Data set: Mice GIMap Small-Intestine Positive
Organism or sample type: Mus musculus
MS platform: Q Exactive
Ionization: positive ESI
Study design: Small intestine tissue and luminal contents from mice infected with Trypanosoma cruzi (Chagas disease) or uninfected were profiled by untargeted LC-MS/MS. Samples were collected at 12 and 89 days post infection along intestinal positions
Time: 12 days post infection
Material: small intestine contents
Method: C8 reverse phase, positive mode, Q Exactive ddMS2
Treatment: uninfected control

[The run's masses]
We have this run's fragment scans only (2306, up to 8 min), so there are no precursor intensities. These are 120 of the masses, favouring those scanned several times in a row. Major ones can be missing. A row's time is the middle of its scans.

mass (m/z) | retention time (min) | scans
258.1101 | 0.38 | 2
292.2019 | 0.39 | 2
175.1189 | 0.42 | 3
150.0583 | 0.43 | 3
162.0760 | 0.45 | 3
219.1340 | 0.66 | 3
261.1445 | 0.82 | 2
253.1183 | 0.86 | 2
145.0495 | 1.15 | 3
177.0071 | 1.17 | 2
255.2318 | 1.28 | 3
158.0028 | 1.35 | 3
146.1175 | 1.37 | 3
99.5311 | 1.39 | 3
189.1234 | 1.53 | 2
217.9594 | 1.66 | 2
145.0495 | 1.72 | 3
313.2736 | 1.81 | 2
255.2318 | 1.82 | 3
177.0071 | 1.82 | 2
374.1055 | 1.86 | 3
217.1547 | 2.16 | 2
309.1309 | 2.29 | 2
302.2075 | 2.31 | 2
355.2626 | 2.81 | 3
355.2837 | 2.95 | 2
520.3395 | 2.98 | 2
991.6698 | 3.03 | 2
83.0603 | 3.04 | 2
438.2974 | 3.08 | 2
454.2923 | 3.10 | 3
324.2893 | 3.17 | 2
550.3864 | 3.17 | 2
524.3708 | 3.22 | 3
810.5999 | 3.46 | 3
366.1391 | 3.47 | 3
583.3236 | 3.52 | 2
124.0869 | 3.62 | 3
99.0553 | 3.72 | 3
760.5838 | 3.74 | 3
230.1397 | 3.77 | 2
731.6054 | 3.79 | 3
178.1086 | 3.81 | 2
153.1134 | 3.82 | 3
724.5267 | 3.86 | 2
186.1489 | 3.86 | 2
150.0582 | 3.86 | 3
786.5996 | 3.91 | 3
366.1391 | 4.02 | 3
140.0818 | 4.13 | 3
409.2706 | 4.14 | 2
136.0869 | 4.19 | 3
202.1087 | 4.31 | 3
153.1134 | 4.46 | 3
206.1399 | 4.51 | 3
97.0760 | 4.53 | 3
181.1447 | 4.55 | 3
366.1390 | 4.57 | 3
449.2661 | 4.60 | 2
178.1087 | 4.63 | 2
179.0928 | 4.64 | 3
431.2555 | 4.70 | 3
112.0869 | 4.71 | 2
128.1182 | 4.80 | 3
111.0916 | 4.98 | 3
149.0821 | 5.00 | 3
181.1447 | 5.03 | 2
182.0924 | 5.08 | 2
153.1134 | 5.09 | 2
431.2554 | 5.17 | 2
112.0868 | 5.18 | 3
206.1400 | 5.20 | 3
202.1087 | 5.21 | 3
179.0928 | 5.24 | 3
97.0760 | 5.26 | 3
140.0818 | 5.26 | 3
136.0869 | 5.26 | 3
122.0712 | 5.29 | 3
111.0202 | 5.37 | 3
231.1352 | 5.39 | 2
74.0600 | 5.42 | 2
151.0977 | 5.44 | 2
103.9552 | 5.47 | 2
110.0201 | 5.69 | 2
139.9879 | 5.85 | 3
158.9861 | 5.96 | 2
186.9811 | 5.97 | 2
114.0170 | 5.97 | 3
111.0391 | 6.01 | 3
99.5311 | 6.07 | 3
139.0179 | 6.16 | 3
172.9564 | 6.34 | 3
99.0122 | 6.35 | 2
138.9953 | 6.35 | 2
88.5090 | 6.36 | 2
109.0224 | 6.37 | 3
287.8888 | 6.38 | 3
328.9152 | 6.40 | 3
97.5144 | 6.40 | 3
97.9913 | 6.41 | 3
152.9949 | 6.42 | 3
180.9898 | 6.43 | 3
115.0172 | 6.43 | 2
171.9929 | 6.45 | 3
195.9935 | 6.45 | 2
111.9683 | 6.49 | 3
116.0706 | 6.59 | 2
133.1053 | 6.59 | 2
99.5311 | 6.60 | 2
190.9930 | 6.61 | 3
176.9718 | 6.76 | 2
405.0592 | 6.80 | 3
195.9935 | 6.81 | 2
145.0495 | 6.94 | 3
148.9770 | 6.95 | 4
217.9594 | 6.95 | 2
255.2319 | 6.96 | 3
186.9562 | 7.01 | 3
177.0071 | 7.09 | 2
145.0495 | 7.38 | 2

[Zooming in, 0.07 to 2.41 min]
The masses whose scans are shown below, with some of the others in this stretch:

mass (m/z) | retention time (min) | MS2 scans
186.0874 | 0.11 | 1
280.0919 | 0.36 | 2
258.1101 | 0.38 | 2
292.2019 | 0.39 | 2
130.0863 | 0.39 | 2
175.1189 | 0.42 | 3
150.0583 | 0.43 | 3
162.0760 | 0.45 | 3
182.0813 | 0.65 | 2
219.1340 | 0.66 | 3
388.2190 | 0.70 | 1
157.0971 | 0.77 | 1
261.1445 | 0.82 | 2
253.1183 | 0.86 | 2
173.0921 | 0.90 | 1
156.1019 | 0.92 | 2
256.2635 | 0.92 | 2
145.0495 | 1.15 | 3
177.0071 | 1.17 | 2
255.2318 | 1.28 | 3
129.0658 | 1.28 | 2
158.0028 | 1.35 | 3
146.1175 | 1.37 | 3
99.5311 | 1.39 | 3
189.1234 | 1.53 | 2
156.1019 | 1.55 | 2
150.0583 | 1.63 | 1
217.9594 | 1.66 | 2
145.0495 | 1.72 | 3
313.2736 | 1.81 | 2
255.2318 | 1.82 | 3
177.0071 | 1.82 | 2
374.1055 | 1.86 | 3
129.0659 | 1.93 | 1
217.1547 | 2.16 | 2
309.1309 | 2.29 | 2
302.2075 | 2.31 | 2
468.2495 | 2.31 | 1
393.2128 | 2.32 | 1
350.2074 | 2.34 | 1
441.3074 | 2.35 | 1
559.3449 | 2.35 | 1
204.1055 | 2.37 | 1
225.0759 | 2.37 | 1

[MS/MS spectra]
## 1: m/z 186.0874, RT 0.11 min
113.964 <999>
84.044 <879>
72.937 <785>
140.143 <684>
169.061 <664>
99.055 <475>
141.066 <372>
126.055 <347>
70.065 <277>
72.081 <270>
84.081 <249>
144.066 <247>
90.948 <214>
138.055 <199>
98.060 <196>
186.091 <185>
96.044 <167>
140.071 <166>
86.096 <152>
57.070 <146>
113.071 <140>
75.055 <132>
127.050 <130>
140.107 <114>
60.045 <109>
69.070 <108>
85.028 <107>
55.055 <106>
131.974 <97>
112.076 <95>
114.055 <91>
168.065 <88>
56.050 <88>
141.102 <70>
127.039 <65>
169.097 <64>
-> Precursor loses NH3 to 169.061, CH3NO to 141.066. Peaks explained: 169.061 C7H9N2O3+, 141.066 C6H9N2O2+, 126.055 C6H8NO2+, 99.055 C4H7N2O+, 84.044 C4H6NO+, 70.065 C4H8N+. Best ion formula, uncertain: C7H12N3O3+.

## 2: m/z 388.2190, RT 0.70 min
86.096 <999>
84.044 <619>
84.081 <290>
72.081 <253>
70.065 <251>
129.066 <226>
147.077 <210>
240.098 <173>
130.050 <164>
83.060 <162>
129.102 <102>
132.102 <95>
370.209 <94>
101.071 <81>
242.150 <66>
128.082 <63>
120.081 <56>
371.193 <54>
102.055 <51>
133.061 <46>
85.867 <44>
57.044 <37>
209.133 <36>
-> Assigned product ions: 86.096 C5H12N+, 84.081 C5H10N+, 84.044 C4H6NO+. Tentatively Gln-Gln-Leu, CC(C)CC(NC(=O)C(CCC(N)=O)NC(=O)C(N)CCC(N)=O)C(=O)O or a related isomer (C16H29N5O6, [M+H]+). Likely class: Polypeptides.
Candidates for C16H29N5O6 [M+H]+, with the chance of each:
0.43 Gln-Gln-Leu, CC(C)CC(NC(=O)C(CCC(N)=O)NC(=O)C(N)CCC(N)=O)C(=O)O
0.10 Gln-Gln-Ile, CCC(C)C(NC(=O)C(CCC(N)=O)NC(=O)C(N)CCC(N)=O)C(=O)O
0.47 something else

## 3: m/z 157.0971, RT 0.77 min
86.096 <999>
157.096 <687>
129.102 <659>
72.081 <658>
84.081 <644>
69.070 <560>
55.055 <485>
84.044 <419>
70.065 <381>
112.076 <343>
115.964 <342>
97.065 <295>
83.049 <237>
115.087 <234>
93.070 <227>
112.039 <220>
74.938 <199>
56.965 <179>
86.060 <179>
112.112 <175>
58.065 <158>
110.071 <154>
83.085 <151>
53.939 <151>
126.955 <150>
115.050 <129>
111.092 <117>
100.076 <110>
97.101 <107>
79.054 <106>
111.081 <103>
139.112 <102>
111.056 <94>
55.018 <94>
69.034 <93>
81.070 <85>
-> Precursor loses CO to 129.102, C2H2O to 115.087, CH3NO to 112.076, C2H7N to 112.039. Fragments: 129.102 C6H13N2O+, 86.096 C5H12N+. Likely formula C7H12N2O2 ([M+H]+, ion C7H13N2O2+).

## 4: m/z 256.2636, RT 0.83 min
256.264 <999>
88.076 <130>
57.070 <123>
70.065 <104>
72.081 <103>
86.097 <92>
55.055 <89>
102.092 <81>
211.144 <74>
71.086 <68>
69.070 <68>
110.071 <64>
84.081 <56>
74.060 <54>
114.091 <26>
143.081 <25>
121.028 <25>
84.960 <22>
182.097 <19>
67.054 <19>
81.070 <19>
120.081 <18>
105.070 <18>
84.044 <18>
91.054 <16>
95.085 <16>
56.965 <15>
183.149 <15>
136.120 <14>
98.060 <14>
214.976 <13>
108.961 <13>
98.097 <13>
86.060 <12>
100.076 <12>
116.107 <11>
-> Assigned product ions: 88.076 C4H10NO+, 57.070 C4H9+. Likely formula C16H33NO ([M+H]+, ion C16H34NO+).
Candidates for C16H33NO [M+H]+, with the chance of each:
0.48 Palmitamide, CCCCCCCCCCCCCCCC(N)=O
0.52 something else

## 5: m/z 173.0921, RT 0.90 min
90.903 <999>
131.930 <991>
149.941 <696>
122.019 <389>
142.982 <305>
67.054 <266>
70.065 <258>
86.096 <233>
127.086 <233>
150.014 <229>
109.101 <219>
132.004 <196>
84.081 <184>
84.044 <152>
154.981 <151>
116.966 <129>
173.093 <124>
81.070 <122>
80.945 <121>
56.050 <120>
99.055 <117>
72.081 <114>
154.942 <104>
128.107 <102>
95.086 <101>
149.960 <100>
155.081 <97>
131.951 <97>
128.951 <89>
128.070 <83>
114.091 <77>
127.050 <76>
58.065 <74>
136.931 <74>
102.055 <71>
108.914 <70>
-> Precursor loses CH2O2 to 127.086. Best ion formula, uncertain: C7H13N2O3+. This ion alone may not settle the call. Much of the strong signal is not assigned to this ion.

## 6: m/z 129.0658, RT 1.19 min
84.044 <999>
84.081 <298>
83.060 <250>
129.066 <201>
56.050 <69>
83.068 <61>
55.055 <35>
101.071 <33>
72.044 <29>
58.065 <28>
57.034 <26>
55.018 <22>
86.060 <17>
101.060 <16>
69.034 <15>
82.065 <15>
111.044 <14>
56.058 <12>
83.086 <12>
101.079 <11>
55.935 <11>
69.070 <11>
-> Precursor loses CH3NO to 84.044, CH2O2 to 83.060. Likely Glutamine, NC(=O)CCC(N)C(=O)O or a close isomer (C5H10N2O3, [M+H-H2O]+). Likely class: Carboxylic acids and derivatives.
Candidates for C5H10N2O3 [M+H-H2O]+, with the chance of each:
0.48 Glutamine, NC(=O)CCC(N)C(=O)O
0.52 something else

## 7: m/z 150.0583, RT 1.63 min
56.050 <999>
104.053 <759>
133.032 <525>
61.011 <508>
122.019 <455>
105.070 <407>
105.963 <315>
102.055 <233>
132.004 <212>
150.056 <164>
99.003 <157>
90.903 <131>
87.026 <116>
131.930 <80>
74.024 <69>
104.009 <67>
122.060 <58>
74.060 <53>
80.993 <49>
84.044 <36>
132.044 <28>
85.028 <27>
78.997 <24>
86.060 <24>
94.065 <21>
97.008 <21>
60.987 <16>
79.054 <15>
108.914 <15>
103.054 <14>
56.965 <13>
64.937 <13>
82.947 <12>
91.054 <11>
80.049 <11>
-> Precursor loses NH3 to 133.032, CH2O2 to 104.053, CH4S to 102.055. Likely Methionine, CSCCC(N)C(=O)O (C5H11NO2S, [M+H]+). Likely class: Carboxylic acids and derivatives.
Candidates for C5H11NO2S [M+H]+, with the chance of each:
0.89 Methionine, CSCCC(N)C(=O)O
0.11 something else

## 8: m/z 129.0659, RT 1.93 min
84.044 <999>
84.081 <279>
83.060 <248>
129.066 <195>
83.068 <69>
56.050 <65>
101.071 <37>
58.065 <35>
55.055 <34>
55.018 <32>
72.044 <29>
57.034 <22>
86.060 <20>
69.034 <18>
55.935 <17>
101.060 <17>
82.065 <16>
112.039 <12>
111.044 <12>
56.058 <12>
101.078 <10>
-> Precursor loses CH3NO to 84.044, CH2O2 to 83.060. Likely Glutamine, NC(=O)CCC(N)C(=O)O or a close isomer (C5H10N2O3, [M+H-H2O]+). Likely class: Carboxylic acids and derivatives.
Candidates for C5H10N2O3 [M+H-H2O]+, with the chance of each:
0.48 Glutamine, NC(=O)CCC(N)C(=O)O
0.52 something else

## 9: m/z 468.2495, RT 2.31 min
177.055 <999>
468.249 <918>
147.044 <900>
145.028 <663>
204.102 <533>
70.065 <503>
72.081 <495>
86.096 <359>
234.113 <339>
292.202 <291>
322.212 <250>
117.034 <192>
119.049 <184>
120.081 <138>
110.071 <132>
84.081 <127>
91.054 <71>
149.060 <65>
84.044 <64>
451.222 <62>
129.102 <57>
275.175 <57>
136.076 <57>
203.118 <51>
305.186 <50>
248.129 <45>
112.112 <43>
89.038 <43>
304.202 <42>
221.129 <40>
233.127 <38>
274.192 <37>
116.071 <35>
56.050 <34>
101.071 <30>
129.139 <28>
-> Likely formula C26H33N3O5 ([M+H]+, ion C26H34N3O5+). Likely class: Cinnamic acids and derivatives.
Candidates for C26H33N3O5 [M+H]+, with the chance of each:
0.18 COc1cc(C=CC(=O)N(CCCCN)CCCNC(=O)C=Cc2ccc(O)cc2)ccc1O
0.10 COc1cc(C=CC(=O)NCCCN(CCCCN)C(=O)C=Cc2ccc(O)cc2)ccc1O
0.04 COc1cc(C=CC(=O)NCCCCNCCCNC(=O)C=Cc2ccc(O)cc2)ccc1O
0.04 COc1cc(C=CC(=O)NCCCNCCCCNC(=O)C=Cc2ccc(O)cc2)ccc1O
0.64 something else

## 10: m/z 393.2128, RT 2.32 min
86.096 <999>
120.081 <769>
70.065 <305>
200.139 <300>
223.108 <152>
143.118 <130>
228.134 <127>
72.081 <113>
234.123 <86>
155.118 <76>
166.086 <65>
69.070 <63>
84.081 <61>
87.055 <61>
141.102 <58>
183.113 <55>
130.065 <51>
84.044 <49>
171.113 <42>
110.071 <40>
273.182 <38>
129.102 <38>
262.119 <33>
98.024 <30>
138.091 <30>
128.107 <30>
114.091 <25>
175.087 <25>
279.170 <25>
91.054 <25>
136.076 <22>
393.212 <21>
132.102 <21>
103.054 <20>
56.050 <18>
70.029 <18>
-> Tentatively Asn-Ile-Phe, CCC(C)C(NC(=O)C(N)CC(N)=O)C(=O)NC(Cc1ccccc1)C(=O)O or a related isomer (C19H28N4O5, [M+H]+). Likely class: Polypeptides.
Candidates for C19H28N4O5 [M+H]+, with the chance of each:
0.09 Asn-Ile-Phe, CCC(C)C(NC(=O)C(N)CC(N)=O)C(=O)NC(Cc1ccccc1)C(=O)O
0.08 Asn-Leu-Phe, CC(C)CC(NC(=O)C(N)CC(N)=O)C(=O)NC(Cc1ccccc1)C(=O)O
0.83 something else

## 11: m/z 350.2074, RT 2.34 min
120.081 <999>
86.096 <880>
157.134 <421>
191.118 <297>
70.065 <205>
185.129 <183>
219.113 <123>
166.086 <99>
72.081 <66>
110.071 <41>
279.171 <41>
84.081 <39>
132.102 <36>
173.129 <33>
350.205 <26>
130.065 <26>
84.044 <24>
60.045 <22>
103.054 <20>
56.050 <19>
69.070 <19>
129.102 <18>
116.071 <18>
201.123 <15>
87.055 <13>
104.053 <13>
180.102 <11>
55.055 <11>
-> Likely formula C18H27N3O4 ([M+H]+, ion C18H28N3O4+).
Candidates for C18H27N3O4 [M+H]+, with the chance of each:
0.16 Ala-Phe-Leu, CC(C)CC(NC(=O)C(Cc1ccccc1)NC(=O)C(C)N)C(=O)O
0.12 Ala-Phe-Ile, CCC(C)C(NC(=O)C(Cc1ccccc1)NC(=O)C(C)N)C(=O)O
0.72 something else

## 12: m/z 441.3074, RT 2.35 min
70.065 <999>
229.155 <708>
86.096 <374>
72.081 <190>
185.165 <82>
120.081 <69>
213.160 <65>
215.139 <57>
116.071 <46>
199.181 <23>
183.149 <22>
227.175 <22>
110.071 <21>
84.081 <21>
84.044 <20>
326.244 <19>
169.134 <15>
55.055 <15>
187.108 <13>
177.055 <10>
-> Likely formula C22H40N4O5 ([M+H]+, ion C22H41N4O5+). Likely class: Polypeptides.

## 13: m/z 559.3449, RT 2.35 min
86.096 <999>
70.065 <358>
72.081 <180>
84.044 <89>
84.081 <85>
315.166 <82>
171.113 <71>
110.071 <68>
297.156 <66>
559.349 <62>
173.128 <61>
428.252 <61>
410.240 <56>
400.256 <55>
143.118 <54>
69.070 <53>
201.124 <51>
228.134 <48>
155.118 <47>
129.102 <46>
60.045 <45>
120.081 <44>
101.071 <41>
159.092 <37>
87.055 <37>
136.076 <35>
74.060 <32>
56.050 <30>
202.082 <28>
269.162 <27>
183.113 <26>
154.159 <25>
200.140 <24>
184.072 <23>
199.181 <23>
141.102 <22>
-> Likely formula C25H46N6O8 ([M+H]+, ion C25H47N6O8+).

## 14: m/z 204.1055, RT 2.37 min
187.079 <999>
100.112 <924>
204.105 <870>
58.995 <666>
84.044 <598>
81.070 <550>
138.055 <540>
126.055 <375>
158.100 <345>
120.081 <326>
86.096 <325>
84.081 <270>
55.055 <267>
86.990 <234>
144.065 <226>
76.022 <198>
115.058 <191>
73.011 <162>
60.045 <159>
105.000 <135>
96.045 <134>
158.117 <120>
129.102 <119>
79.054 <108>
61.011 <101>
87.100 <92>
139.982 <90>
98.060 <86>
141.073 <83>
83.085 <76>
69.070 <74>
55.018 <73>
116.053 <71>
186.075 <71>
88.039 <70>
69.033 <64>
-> The ion is C9H18NO2S+. Likely class: Carboxylic acids and derivatives.

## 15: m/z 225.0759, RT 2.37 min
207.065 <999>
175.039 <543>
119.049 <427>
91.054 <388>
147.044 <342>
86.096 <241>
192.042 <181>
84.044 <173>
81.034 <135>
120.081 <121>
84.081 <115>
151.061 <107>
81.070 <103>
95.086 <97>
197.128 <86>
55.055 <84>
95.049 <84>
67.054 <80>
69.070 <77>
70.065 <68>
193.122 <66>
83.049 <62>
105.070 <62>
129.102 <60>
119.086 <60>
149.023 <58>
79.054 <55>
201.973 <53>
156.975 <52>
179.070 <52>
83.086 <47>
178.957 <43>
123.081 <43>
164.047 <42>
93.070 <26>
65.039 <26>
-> Precursor loses H2O to 207.065. Fragments with one fitting formula: 151.061 C6H7N4O+, 120.081 C8H10N+, 91.054 C7H7+, 84.044 C4H6NO+, 81.034 C5H5O+. Commonly read as 91.054 (benzyl or tropylium), 84.044 (glutamate or glutamine fragment), though other structures fit.

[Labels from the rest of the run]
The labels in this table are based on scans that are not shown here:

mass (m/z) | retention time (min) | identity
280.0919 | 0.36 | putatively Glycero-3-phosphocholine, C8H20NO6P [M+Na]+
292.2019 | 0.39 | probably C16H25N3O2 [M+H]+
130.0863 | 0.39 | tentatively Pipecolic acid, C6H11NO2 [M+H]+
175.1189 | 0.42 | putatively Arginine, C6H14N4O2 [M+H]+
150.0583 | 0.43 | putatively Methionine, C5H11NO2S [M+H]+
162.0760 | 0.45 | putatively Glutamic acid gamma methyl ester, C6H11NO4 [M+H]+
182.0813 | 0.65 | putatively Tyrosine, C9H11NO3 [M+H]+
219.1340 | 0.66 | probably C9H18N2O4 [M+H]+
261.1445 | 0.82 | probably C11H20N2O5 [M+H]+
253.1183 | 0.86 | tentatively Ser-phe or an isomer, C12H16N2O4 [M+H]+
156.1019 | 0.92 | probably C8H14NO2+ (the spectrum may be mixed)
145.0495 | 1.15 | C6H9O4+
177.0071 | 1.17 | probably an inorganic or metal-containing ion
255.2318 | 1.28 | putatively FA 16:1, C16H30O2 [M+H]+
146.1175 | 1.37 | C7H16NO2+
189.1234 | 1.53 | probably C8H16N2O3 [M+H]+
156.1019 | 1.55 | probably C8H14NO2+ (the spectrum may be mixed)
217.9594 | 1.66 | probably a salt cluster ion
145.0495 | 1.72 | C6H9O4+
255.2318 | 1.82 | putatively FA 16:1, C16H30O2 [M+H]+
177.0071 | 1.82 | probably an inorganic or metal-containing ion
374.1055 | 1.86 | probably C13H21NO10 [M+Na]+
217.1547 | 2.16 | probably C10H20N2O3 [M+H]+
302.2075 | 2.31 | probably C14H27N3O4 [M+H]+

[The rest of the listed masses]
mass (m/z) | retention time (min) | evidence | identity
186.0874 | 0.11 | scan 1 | tentatively C7H12N3O3+
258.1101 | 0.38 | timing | probably [M+H]+ of the molecule that gives 280.0919 (putatively Glycero-3-phosphocholine)
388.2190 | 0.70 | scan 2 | tentatively Gln-Gln-Leu or an isomer, C16H29N5O6 [M+H]+
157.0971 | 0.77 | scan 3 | probably C7H12N2O2 [M+H]+
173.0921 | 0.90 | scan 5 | tentatively C7H13N2O3+ (the spectrum may be mixed)
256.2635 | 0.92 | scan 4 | probably C16H33NO [M+H]+
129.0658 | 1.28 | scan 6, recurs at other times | likely Glutamine or an isomer, C5H10N2O3 [M+H-H2O]+ (perhaps background, or a peak's tail)
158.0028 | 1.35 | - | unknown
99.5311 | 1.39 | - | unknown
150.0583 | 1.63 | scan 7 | likely Methionine, C5H11NO2S [M+H]+
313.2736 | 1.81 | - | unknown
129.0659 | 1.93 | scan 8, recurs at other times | likely Glutamine or an isomer, C5H10N2O3 [M+H-H2O]+ (perhaps background, or a peak's tail)
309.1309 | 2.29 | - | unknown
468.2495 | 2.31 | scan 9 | probably C26H33N3O5 [M+H]+
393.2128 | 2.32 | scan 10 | tentatively Asn-Ile-Phe or an isomer, C19H28N4O5 [M+H]+
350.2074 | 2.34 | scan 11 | probably C18H27N3O4 [M+H]+
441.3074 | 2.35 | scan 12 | probably C22H40N4O5 [M+H]+
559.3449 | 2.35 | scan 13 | probably C25H46N6O8 [M+H]+
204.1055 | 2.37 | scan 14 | C9H18NO2S+
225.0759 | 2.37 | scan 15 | unknown

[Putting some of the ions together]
- At 0.36 min, 2 masses probably come from one molecule, putatively Glycero-3-phosphocholine (C8H20NO6P): 280.0919 [M+Na]+ and 258.1101 [M+H]+.